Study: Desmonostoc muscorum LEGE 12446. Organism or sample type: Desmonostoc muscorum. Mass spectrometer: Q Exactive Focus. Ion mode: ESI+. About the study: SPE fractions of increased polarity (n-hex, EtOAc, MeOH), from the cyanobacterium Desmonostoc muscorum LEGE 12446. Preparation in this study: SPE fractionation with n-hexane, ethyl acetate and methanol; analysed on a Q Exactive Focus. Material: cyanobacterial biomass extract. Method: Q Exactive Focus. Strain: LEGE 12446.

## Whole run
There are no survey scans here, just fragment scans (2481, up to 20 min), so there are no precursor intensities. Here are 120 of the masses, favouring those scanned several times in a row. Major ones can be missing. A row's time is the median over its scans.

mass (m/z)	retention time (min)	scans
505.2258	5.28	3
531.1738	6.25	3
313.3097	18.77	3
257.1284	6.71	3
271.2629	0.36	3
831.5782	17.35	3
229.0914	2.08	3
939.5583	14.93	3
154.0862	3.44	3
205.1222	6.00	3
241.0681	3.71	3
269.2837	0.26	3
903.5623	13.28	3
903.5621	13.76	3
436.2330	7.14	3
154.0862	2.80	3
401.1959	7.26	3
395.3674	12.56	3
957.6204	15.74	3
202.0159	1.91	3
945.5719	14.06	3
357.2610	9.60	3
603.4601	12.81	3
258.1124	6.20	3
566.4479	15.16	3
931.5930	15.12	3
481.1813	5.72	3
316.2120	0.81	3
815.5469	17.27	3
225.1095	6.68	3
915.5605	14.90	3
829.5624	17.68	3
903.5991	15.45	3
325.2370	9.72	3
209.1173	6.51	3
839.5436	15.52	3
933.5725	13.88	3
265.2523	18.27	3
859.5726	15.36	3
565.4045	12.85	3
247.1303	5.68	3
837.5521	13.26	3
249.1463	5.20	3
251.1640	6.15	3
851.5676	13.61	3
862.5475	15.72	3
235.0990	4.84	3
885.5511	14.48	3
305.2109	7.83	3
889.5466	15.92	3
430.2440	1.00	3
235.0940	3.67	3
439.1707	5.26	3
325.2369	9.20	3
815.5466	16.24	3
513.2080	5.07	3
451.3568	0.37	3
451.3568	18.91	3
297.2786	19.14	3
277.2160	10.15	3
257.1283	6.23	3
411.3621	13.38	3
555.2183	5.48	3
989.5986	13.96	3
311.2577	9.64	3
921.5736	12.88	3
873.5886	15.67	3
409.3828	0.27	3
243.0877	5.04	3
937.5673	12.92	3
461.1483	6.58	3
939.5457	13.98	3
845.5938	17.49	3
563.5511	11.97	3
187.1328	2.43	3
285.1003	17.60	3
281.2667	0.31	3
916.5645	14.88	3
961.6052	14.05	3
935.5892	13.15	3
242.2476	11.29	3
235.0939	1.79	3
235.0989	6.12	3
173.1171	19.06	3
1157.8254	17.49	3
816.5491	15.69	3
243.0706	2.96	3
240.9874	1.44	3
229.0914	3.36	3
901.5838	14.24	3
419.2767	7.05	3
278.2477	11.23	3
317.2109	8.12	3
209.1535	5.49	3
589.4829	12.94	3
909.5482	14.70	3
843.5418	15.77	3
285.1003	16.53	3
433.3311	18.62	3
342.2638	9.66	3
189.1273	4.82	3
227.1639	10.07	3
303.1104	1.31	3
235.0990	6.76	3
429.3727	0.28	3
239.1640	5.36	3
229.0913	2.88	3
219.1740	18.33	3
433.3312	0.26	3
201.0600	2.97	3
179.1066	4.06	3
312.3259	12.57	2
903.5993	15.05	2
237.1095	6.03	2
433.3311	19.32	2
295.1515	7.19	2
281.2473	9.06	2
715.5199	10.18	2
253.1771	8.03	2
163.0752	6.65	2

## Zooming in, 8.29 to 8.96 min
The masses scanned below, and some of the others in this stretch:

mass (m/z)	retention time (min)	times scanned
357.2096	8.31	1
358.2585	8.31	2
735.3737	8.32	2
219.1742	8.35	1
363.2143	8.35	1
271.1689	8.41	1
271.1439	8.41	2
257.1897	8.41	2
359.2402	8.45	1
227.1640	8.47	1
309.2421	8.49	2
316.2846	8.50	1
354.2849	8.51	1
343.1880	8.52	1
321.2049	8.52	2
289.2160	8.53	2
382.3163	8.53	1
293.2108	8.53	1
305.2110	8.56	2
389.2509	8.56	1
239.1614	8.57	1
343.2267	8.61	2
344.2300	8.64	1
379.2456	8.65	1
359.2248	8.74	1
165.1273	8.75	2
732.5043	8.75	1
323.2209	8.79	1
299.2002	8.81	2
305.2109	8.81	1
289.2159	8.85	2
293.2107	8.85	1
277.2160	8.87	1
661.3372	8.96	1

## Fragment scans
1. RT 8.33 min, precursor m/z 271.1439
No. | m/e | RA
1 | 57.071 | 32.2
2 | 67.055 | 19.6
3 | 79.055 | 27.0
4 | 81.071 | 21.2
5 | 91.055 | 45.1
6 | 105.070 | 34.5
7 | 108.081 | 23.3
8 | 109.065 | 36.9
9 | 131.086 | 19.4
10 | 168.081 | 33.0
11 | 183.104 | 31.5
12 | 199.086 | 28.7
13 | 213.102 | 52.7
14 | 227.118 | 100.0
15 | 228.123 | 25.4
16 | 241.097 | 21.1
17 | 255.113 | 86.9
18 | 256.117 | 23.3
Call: Ion formula probably C16H19N2O2+. This spectrum alone may not be enough to confirm it.

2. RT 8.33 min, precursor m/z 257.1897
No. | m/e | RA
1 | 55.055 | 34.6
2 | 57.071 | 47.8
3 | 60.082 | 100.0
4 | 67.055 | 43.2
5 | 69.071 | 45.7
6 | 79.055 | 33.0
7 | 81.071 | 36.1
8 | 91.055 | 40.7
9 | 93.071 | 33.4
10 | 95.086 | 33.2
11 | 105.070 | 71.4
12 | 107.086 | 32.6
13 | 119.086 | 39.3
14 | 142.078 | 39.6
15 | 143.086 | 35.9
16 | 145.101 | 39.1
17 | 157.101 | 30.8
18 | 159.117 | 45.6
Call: Composition C18H25O+; not identified further. This ion alone may not settle the call. Confidence 0.95.
Peak assignments: 159.117 C12H15+ loss of C6H10O | 143.086 C11H11+ | 119.086 C9H11+ | 107.086 C8H11+ | 105.070 C8H9+ | 95.086 C7H11+ | 93.071 C7H9+ | 91.055 C7H7+ | 81.071 C6H9+ | 79.055 C6H7+ | 69.071 C5H9+ | 67.055 C5H7+ | 57.071 C4H9+ | 55.055 C4H7+

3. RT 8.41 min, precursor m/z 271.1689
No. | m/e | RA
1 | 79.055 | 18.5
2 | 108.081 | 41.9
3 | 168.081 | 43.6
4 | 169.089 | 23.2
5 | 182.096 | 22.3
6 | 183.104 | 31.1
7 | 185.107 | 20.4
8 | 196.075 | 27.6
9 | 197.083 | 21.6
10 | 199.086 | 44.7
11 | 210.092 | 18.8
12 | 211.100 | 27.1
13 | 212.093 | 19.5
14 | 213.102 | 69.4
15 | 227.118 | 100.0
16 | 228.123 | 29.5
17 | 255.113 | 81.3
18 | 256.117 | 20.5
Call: Ion formula probably C18H23O2+. A better scan would help confirm this. Much of the strong signal is not assigned to this ion.

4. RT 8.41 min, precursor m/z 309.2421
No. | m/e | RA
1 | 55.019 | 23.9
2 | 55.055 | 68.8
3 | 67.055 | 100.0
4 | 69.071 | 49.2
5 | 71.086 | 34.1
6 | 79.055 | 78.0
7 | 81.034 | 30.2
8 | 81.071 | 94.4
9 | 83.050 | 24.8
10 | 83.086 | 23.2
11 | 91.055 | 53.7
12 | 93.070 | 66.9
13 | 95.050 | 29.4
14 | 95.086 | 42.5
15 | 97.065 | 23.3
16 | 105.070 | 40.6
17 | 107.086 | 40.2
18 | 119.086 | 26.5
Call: Tentatively the lipid MG 16:2 (C19H34O4, [M+H-H2O]+). Confidence 0.56.
Peak assignments: 119.086 C9H11+ | 107.086 C8H11+ | 105.070 C8H9+ | 97.065 C6H9O+ | 95.086 C7H11+ | 95.050 C6H7O+ | 93.070 C7H9+ | 91.055 C7H7+ | 83.086 C6H11+ | 83.050 C5H7O+ | 81.071 C6H9+ | 81.034 C5H5O+ | 79.055 C6H7+ | 71.086 C5H11+ | 69.071 C5H9+ | 67.055 C5H7+ | 55.055 C4H7+ | 55.019 C3H3O+

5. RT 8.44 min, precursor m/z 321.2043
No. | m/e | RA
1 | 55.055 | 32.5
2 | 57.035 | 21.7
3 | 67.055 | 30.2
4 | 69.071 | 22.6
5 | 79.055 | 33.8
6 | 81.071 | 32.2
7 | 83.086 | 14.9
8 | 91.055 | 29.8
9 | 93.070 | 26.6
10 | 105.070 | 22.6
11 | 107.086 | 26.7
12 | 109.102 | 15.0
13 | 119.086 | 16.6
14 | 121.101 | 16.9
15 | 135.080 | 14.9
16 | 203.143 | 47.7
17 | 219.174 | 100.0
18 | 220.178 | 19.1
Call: C19H29O4+; most likely C19H28O4 as [M+H]+. No structure assigned. Confidence 0.82.
Peak assignments: 135.080 C9H11O+ | 121.101 C9H13+ | 119.086 C9H11+ | 109.102 C8H13+ | 107.086 C8H11+ | 105.070 C8H9+ | 93.070 C7H9+ | 91.055 C7H7+ | 83.086 C6H11+ | 81.071 C6H9+ | 79.055 C6H7+ | 69.071 C5H9+ | 67.055 C5H7+ | 57.035 C3H5O+ | 55.055 C4H7+

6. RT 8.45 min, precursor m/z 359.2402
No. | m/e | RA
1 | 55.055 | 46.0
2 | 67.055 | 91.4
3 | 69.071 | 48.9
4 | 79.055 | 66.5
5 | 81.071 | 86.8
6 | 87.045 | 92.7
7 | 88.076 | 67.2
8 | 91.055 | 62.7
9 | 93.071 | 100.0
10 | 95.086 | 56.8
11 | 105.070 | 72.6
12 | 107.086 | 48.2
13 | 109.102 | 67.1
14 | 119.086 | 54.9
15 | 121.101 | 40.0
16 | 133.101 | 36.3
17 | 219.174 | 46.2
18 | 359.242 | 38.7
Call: Low-mass fragments fit 121.101 C9H13+, 119.086 C9H11+, 109.102 C8H13+, 107.086 C8H11+, 105.070 C8H9+, 95.086 C7H11+, 93.071 C7H9+, 91.055 C7H7+, 88.076 C4H10NO+, 87.045 C4H7O2+, 81.071 C6H9+, 79.055 C6H7+, 69.071 C5H9+. Often a marker: 91.055 (benzyl or tropylium); isomers are possible.

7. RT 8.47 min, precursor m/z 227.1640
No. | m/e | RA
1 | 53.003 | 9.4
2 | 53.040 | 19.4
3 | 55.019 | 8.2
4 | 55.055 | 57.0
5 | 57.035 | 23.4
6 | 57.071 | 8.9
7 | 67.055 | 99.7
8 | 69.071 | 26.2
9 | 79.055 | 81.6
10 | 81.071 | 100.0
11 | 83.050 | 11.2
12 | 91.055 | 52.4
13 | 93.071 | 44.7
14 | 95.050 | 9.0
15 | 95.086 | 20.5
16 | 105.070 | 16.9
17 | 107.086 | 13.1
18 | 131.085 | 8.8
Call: C13H23O3+; most likely C13H22O3 as [M+H]+. No structure assigned. Confidence 0.96.
Peak assignments: 131.085 C10H11+ | 107.086 C8H11+ | 105.070 C8H9+ | 95.086 C7H11+ | 95.050 C6H7O+ | 93.071 C7H9+ | 91.055 C7H7+ | 83.050 C5H7O+ | 81.071 C6H9+ | 79.055 C6H7+ | 69.071 C5H9+ | 67.055 C5H7+ | 57.071 C4H9+ | 57.035 C3H5O+ | 55.055 C4H7+ | 55.019 C3H3O+ | 53.040 C4H5+ | 53.003 C3HO+

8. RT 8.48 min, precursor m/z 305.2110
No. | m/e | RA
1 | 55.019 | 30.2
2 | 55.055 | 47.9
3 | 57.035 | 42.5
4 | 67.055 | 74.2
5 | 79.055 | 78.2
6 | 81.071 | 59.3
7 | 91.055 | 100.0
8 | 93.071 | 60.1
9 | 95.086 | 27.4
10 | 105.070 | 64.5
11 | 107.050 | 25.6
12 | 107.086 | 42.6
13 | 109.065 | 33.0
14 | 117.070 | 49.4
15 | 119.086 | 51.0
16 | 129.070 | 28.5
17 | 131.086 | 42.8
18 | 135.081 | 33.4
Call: Composition C19H29O3+; not identified further. Confidence 1.00.
Peak assignments: 135.081 C9H11O+ | 131.086 C10H11+ | 129.070 C10H9+ | 119.086 C9H11+ | 117.070 C9H9+ | 109.065 C7H9O+ | 107.086 C8H11+ | 107.050 C7H7O+ | 105.070 C8H9+ | 95.086 C7H11+ | 93.071 C7H9+ | 91.055 C7H7+ | 81.071 C6H9+ | 79.055 C6H7+ | 67.055 C5H7+ | 57.035 C3H5O+ | 55.055 C4H7+ | 55.019 C3H3O+

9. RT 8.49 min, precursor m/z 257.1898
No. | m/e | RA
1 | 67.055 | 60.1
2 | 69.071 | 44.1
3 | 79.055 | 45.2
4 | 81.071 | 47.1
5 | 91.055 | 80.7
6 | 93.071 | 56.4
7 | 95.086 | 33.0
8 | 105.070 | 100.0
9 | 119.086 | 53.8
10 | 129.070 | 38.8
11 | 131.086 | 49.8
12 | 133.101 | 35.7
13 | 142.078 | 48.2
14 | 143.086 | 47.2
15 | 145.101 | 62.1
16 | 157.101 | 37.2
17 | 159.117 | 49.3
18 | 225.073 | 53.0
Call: Composition C18H25O+; not identified further. This ion alone may not settle the call. Confidence 0.94.
Peak assignments: 159.117 C12H15+ loss of C6H10O | 145.101 C11H13+ | 143.086 C11H11+ | 142.078 C11H10+• | 133.101 C10H13+ | 131.086 C10H11+ | 129.070 C10H9+ | 119.086 C9H11+ | 105.070 C8H9+ | 95.086 C7H11+ | 93.071 C7H9+ | 91.055 C7H7+ | 81.071 C6H9+ | 79.055 C6H7+ | 69.071 C5H9+ | 67.055 C5H7+

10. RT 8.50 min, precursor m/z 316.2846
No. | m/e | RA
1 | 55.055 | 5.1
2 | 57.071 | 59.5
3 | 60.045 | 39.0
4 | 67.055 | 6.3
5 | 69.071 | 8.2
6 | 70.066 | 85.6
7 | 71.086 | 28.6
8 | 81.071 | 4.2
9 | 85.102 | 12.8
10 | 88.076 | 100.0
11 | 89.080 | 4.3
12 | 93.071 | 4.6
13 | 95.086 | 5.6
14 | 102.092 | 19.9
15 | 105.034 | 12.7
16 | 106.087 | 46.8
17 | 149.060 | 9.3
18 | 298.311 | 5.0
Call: Composition C18H38NO3+; not identified further. Confidence 0.99.
Peak assignments: 95.086 C7H11+ | 93.071 C7H9+ | 85.102 C6H13+ | 81.071 C6H9+ | 71.086 C5H11+ | 69.071 C5H9+ | 67.055 C5H7+ | 57.071 C4H9+ | 55.055 C4H7+

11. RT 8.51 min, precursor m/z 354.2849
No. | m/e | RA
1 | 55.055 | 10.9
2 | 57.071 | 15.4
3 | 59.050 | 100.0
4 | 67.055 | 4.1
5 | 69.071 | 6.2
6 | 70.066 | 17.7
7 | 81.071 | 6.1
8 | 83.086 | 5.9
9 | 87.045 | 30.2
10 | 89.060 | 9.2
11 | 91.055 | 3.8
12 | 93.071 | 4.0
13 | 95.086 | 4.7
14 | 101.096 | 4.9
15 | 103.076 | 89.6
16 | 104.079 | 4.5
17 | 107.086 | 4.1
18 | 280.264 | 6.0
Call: C17H40NO6+; most likely C17H36O6 as [M+NH4]+. No structure assigned. Confidence 0.90.
Peak assignments: 107.086 C8H11+ | 103.076 C5H11O2+ | 101.096 C6H13O+ | 95.086 C7H11+ | 89.060 C4H9O2+ | 87.045 C4H7O2+ | 83.086 C6H11+ | 81.071 C6H9+ | 69.071 C5H9+ | 67.055 C5H7+ | 59.050 C3H7O+ | 57.071 C4H9+ | 55.055 C4H7+
Chance of each structure for C17H36O6 [M+NH4]+: CCCCOCCOCCOCOCCOCCOCCCC 0.42 | not listed 0.58

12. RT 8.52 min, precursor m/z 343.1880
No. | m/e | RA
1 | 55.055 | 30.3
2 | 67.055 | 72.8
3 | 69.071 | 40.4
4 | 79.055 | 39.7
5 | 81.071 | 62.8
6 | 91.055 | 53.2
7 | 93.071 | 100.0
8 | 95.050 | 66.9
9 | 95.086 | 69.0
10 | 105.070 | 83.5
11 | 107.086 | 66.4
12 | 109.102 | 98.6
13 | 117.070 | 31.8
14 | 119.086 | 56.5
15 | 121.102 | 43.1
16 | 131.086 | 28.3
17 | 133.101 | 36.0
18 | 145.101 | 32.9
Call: Appears at about the same time as scan 5, and the two masses fit one molecule, C19H28O4, as [M+H]+ there and [M+Na]+ here. So this ion is probably C19H28NaO4+.
Peak assignments: 145.101 C11H13+ | 133.101 C10H13+ | 131.086 C10H11+ | 121.102 C9H13+ | 119.086 C9H11+ | 117.070 C9H9+ | 109.102 C8H13+ | 107.086 C8H11+ | 105.070 C8H9+ | 95.086 C7H11+ | 95.050 C6H7O+ | 93.071 C7H9+ | 91.055 C7H7+ | 81.071 C6H9+ | 79.055 C6H7+ | 69.071 C5H9+ | 67.055 C5H7+ | 55.055 C4H7+

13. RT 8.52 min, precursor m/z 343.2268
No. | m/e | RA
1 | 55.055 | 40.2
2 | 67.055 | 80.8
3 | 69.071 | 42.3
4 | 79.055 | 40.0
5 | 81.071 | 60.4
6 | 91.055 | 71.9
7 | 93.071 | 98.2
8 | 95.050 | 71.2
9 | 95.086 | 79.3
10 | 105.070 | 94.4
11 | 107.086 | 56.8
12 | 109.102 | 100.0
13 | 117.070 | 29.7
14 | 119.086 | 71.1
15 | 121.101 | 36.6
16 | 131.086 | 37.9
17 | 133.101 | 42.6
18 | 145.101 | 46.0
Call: Composition C22H31O3+; not identified further. Confidence 1.00.
Peak assignments: 133.101 C10H13+ | 131.086 C10H11+ | 121.101 C9H13+ | 119.086 C9H11+ | 117.070 C9H9+ | 109.102 C8H13+ | 107.086 C8H11+ | 105.070 C8H9+ | 95.086 C7H11+ | 95.050 C6H7O+ | 93.071 C7H9+ | 91.055 C7H7+ | 81.071 C6H9+ | 79.055 C6H7+ | 69.071 C5H9+ | 67.055 C5H7+ | 55.055 C4H7+

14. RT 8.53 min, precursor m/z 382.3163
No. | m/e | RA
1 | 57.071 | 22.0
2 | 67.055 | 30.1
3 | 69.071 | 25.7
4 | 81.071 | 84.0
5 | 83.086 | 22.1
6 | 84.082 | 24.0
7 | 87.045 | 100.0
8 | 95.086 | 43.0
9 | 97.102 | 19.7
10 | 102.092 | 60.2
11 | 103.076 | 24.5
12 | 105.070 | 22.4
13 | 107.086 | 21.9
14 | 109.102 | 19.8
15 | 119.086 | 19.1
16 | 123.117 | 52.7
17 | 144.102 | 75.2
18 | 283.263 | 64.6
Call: Low-mass fragments fit 123.117 C9H15+, 109.102 C8H13+, 107.086 C8H11+, 105.070 C8H9+, 103.076 C5H11O2+, 102.092 C5H12NO+, 97.102 C7H13+, 95.086 C7H11+, 87.045 C4H7O2+, 84.082 C5H10N+, 83.086 C6H11+, 81.071 C6H9+, 67.055 C5H7+. Often a marker: 84.082 (lysine or pipecolate immonium); isomers are possible.

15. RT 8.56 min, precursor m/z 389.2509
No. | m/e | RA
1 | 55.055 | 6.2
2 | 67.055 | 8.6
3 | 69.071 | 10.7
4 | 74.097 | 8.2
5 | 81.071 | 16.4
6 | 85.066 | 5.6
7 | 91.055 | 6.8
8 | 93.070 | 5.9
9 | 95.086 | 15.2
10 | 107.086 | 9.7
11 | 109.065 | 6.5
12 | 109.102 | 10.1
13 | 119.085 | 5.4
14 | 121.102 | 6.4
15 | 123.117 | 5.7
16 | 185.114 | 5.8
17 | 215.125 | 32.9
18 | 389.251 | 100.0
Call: Low-mass fragments fit 123.117 C9H15+, 121.102 C9H13+, 109.102 C8H13+, 109.065 C7H9O+, 107.086 C8H11+, 95.086 C7H11+, 93.070 C7H9+, 91.055 C7H7+, 85.066 C5H9O+, 81.071 C6H9+, 74.097 C4H12N+, 69.071 C5H9+, 67.055 C5H7+. Often a marker: 91.055 (benzyl or tropylium); isomers are possible.

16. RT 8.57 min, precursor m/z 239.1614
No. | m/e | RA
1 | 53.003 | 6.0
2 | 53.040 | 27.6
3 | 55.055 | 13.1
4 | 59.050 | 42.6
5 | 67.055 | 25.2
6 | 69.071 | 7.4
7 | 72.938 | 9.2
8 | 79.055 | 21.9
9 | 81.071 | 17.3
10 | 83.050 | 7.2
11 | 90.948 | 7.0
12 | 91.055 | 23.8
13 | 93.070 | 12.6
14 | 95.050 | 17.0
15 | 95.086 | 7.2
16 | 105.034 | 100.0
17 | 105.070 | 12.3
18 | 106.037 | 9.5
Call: Low-mass fragments fit 69.071 C5H9+.

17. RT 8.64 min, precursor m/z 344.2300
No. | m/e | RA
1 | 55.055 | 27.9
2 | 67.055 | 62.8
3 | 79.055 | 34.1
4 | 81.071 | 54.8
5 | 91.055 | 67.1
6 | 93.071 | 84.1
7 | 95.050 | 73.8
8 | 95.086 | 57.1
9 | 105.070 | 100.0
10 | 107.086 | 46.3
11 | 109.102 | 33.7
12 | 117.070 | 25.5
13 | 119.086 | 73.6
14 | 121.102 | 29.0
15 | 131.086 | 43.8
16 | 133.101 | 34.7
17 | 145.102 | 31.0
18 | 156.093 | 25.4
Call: Ion formula probably C22H31O3+. The selected precursor is its M+1 isotope peak. Confidence 0.89.

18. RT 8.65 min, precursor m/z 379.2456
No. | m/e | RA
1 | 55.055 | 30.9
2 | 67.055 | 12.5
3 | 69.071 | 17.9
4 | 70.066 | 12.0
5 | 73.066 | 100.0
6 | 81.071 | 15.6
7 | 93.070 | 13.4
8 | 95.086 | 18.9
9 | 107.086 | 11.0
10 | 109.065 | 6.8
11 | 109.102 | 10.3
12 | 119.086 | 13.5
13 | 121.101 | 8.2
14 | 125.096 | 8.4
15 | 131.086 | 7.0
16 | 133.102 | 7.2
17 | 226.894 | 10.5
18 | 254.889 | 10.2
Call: Low-mass fragments fit 133.102 C10H13+, 125.096 C8H13O+, 119.086 C9H11+, 109.102 C8H13+, 109.065 C7H9O+, 107.086 C8H11+, 95.086 C7H11+, 93.070 C7H9+, 81.071 C6H9+, 73.066 C4H9O+, 70.066 C4H8N+, 69.071 C5H9+, 67.055 C5H7+.

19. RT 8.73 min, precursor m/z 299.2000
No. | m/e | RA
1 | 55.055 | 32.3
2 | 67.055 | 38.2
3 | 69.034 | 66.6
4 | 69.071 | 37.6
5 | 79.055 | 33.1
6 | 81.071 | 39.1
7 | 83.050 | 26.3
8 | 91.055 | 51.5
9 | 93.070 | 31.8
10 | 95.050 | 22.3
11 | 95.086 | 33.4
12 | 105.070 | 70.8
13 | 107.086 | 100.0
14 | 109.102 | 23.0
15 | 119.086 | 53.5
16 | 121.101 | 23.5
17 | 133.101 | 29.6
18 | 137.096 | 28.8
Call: C20H27O2+; most likely C20H26O2 as [M+H]+. No structure assigned. Confidence 0.72.
Peak assignments: 137.096 C9H13O+ | 133.101 C10H13+ | 121.101 C9H13+ | 119.086 C9H11+ | 109.102 C8H13+ | 107.086 C8H11+ | 105.070 C8H9+ | 95.086 C7H11+ | 95.050 C6H7O+ | 93.070 C7H9+ | 91.055 C7H7+ | 83.050 C5H7O+ | 81.071 C6H9+ | 79.055 C6H7+ | 69.071 C5H9+ | 69.034 C4H5O+ | 67.055 C5H7+ | 55.055 C4H7+

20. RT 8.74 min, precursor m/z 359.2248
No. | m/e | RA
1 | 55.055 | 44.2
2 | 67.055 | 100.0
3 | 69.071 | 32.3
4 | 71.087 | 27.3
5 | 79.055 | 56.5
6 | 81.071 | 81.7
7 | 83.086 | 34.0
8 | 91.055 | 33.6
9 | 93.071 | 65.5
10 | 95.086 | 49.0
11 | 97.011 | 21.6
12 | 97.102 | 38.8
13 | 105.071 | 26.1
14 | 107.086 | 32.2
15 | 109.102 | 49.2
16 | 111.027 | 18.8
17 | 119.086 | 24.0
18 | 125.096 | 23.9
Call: Low-mass fragments fit 119.086 C9H11+, 109.102 C8H13+, 107.086 C8H11+, 105.071 C8H9+, 97.102 C7H13+, 95.086 C7H11+, 93.071 C7H9+, 91.055 C7H7+, 83.086 C6H11+, 81.071 C6H9+, 79.055 C6H7+. Often a marker: 91.055 (benzyl or tropylium); isomers are possible.

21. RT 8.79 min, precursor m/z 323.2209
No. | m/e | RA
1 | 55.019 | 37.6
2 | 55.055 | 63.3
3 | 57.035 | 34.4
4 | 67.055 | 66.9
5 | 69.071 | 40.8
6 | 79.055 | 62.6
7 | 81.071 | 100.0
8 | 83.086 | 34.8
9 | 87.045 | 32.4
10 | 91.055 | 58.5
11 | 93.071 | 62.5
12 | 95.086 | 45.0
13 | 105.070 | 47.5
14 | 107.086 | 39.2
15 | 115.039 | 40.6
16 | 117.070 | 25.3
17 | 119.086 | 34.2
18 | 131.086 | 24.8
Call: Composition C19H31O4+; not identified further. Confidence 1.00.
Peak assignments: 131.086 C10H11+ | 119.086 C9H11+ | 117.070 C9H9+ | 115.039 C5H7O3+ | 107.086 C8H11+ | 105.070 C8H9+ | 95.086 C7H11+ | 93.071 C7H9+ | 91.055 C7H7+ | 87.045 C4H7O2+ | 83.086 C6H11+ | 81.071 C6H9+ | 79.055 C6H7+ | 69.071 C5H9+ | 67.055 C5H7+ | 57.035 C3H5O+ | 55.055 C4H7+ | 55.019 C3H3O+

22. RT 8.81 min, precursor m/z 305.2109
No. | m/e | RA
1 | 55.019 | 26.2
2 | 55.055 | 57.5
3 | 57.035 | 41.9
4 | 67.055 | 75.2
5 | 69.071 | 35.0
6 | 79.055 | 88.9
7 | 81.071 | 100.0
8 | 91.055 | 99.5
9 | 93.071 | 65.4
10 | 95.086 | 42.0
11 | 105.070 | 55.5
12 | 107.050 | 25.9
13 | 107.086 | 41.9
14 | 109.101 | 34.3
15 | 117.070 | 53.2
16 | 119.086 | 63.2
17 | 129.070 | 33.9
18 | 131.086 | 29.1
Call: Composition C19H29O3+; not identified further. Confidence 1.00.
Peak assignments: 131.086 C10H11+ | 129.070 C10H9+ | 119.086 C9H11+ | 117.070 C9H9+ | 109.101 C8H13+ | 107.086 C8H11+ | 107.050 C7H7O+ | 105.070 C8H9+ | 95.086 C7H11+ | 93.071 C7H9+ | 91.055 C7H7+ | 81.071 C6H9+ | 79.055 C6H7+ | 69.071 C5H9+ | 67.055 C5H7+ | 57.035 C3H5O+ | 55.055 C4H7+ | 55.019 C3H3O+

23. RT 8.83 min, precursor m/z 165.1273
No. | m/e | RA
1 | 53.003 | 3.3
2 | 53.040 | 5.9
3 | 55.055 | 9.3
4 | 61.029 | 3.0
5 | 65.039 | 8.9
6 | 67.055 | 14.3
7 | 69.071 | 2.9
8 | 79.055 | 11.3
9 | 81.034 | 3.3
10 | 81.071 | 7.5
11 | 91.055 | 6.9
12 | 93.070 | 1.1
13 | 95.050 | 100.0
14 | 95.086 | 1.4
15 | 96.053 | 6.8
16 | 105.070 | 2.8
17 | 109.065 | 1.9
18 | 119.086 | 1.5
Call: Composition C11H17O+; not identified further. Confidence 1.00.
Peak assignments: 95.050 C6H7O+ loss of C5H10 | 91.055 C7H7+ loss of C4H10O | 81.071 C6H9+ loss of C5H8O | 79.055 C6H7+ loss of C5H10O | 67.055 C5H7+ loss of C6H10O | 65.039 C5H5+ | 55.055 C4H7+ | 53.040 C4H5+

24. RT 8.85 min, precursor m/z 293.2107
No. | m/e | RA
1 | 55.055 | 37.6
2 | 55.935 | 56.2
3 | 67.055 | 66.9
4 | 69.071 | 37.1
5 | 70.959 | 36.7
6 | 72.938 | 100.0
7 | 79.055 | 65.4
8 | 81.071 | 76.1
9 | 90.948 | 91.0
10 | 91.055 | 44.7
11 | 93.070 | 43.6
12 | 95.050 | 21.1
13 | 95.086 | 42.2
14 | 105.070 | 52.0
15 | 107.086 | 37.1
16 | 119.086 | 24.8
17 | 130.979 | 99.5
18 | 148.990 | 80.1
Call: Composition C18H29O3+; not identified further. Confidence 0.96.
Peak assignments: 119.086 C9H11+ | 107.086 C8H11+ | 105.070 C8H9+ | 95.086 C7H11+ | 95.050 C6H7O+ | 93.070 C7H9+ | 91.055 C7H7+ | 81.071 C6H9+ | 79.055 C6H7+ | 69.071 C5H9+ | 67.055 C5H7+ | 55.055 C4H7+

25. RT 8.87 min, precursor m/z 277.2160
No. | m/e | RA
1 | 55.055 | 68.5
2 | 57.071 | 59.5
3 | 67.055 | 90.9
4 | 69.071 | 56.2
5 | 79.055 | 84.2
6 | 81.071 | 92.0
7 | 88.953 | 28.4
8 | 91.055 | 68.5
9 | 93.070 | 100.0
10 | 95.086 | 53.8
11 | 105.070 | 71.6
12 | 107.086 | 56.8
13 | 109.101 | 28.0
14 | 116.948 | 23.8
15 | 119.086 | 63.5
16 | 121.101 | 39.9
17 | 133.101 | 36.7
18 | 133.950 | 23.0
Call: Composition C18H29O2+; not identified further. Confidence 1.00.
Peak assignments: 133.101 C10H13+ | 121.101 C9H13+ | 119.086 C9H11+ | 109.101 C8H13+ | 107.086 C8H11+ | 105.070 C8H9+ | 95.086 C7H11+ | 93.070 C7H9+ | 91.055 C7H7+ | 81.071 C6H9+ | 79.055 C6H7+ | 69.071 C5H9+ | 67.055 C5H7+ | 57.071 C4H9+ | 55.055 C4H7+

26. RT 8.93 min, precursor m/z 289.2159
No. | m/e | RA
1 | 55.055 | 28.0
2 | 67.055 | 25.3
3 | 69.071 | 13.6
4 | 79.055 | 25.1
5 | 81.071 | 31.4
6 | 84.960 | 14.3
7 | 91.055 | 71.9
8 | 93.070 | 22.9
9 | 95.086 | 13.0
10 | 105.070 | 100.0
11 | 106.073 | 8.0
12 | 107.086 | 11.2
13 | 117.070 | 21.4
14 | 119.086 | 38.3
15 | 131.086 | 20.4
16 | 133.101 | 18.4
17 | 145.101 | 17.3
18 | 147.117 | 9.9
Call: Composition C19H29O2+; not identified further. Confidence 1.00.
Peak assignments: 147.117 C11H15+ | 133.101 C10H13+ | 131.086 C10H11+ | 119.086 C9H11+ | 117.070 C9H9+ | 107.086 C8H11+ | 105.070 C8H9+ | 95.086 C7H11+ | 93.070 C7H9+ | 91.055 C7H7+ | 81.071 C6H9+ | 79.055 C6H7+ | 69.071 C5H9+ | 67.055 C5H7+ | 55.055 C4H7+

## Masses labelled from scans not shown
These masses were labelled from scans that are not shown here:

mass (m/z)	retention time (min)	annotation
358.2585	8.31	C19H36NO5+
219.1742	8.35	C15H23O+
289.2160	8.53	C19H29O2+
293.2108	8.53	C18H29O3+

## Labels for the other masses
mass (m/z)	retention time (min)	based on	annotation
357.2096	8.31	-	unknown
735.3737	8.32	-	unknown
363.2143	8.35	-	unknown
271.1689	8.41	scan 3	tentatively C18H23O2+ (the spectrum may be mixed)
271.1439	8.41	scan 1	tentatively C16H19N2O2+
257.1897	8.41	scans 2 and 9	probably C18H25O+
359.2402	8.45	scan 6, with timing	probably [M+Na]+ of the molecule that gives 354.2849 (C17H36O6)
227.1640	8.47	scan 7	probably C13H22O3 [M+H]+
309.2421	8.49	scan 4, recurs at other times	tentatively MG 16:2, C19H34O4 [M+H-H2O]+ (perhaps background, or a peak's tail)
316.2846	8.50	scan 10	C18H38NO3+
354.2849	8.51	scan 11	probably C17H36O6 [M+NH4]+
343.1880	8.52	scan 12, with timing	probably [M+Na]+ of the molecule that gives 321.2049 (C19H28O4)
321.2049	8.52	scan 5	probably C19H28O4 [M+H]+
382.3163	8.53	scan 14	unknown
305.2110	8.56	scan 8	C19H29O3+
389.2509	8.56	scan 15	unknown
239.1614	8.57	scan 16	unknown
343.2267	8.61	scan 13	C22H31O3+
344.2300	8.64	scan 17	perhaps an isotope peak of C22H31O3+
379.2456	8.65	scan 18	unknown
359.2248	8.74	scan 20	unknown
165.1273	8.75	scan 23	C11H17O+
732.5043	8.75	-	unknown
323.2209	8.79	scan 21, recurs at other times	C19H31O4+ (perhaps background, or a peak's tail)
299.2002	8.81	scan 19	probably C20H26O2 [M+H]+
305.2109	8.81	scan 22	C19H29O3+
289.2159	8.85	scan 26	C19H29O2+
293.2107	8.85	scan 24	C18H29O3+
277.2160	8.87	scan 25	C18H29O2+
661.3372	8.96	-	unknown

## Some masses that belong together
- At 8.51 min, 2 masses probably come from one molecule, C17H36O6: 354.2849 [M+NH4]+ and 359.2402 [M+Na]+.
- At 8.52 min, 2 masses probably come from one molecule, C19H28O4: 321.2049 [M+H]+ and 343.1880 [M+Na]+.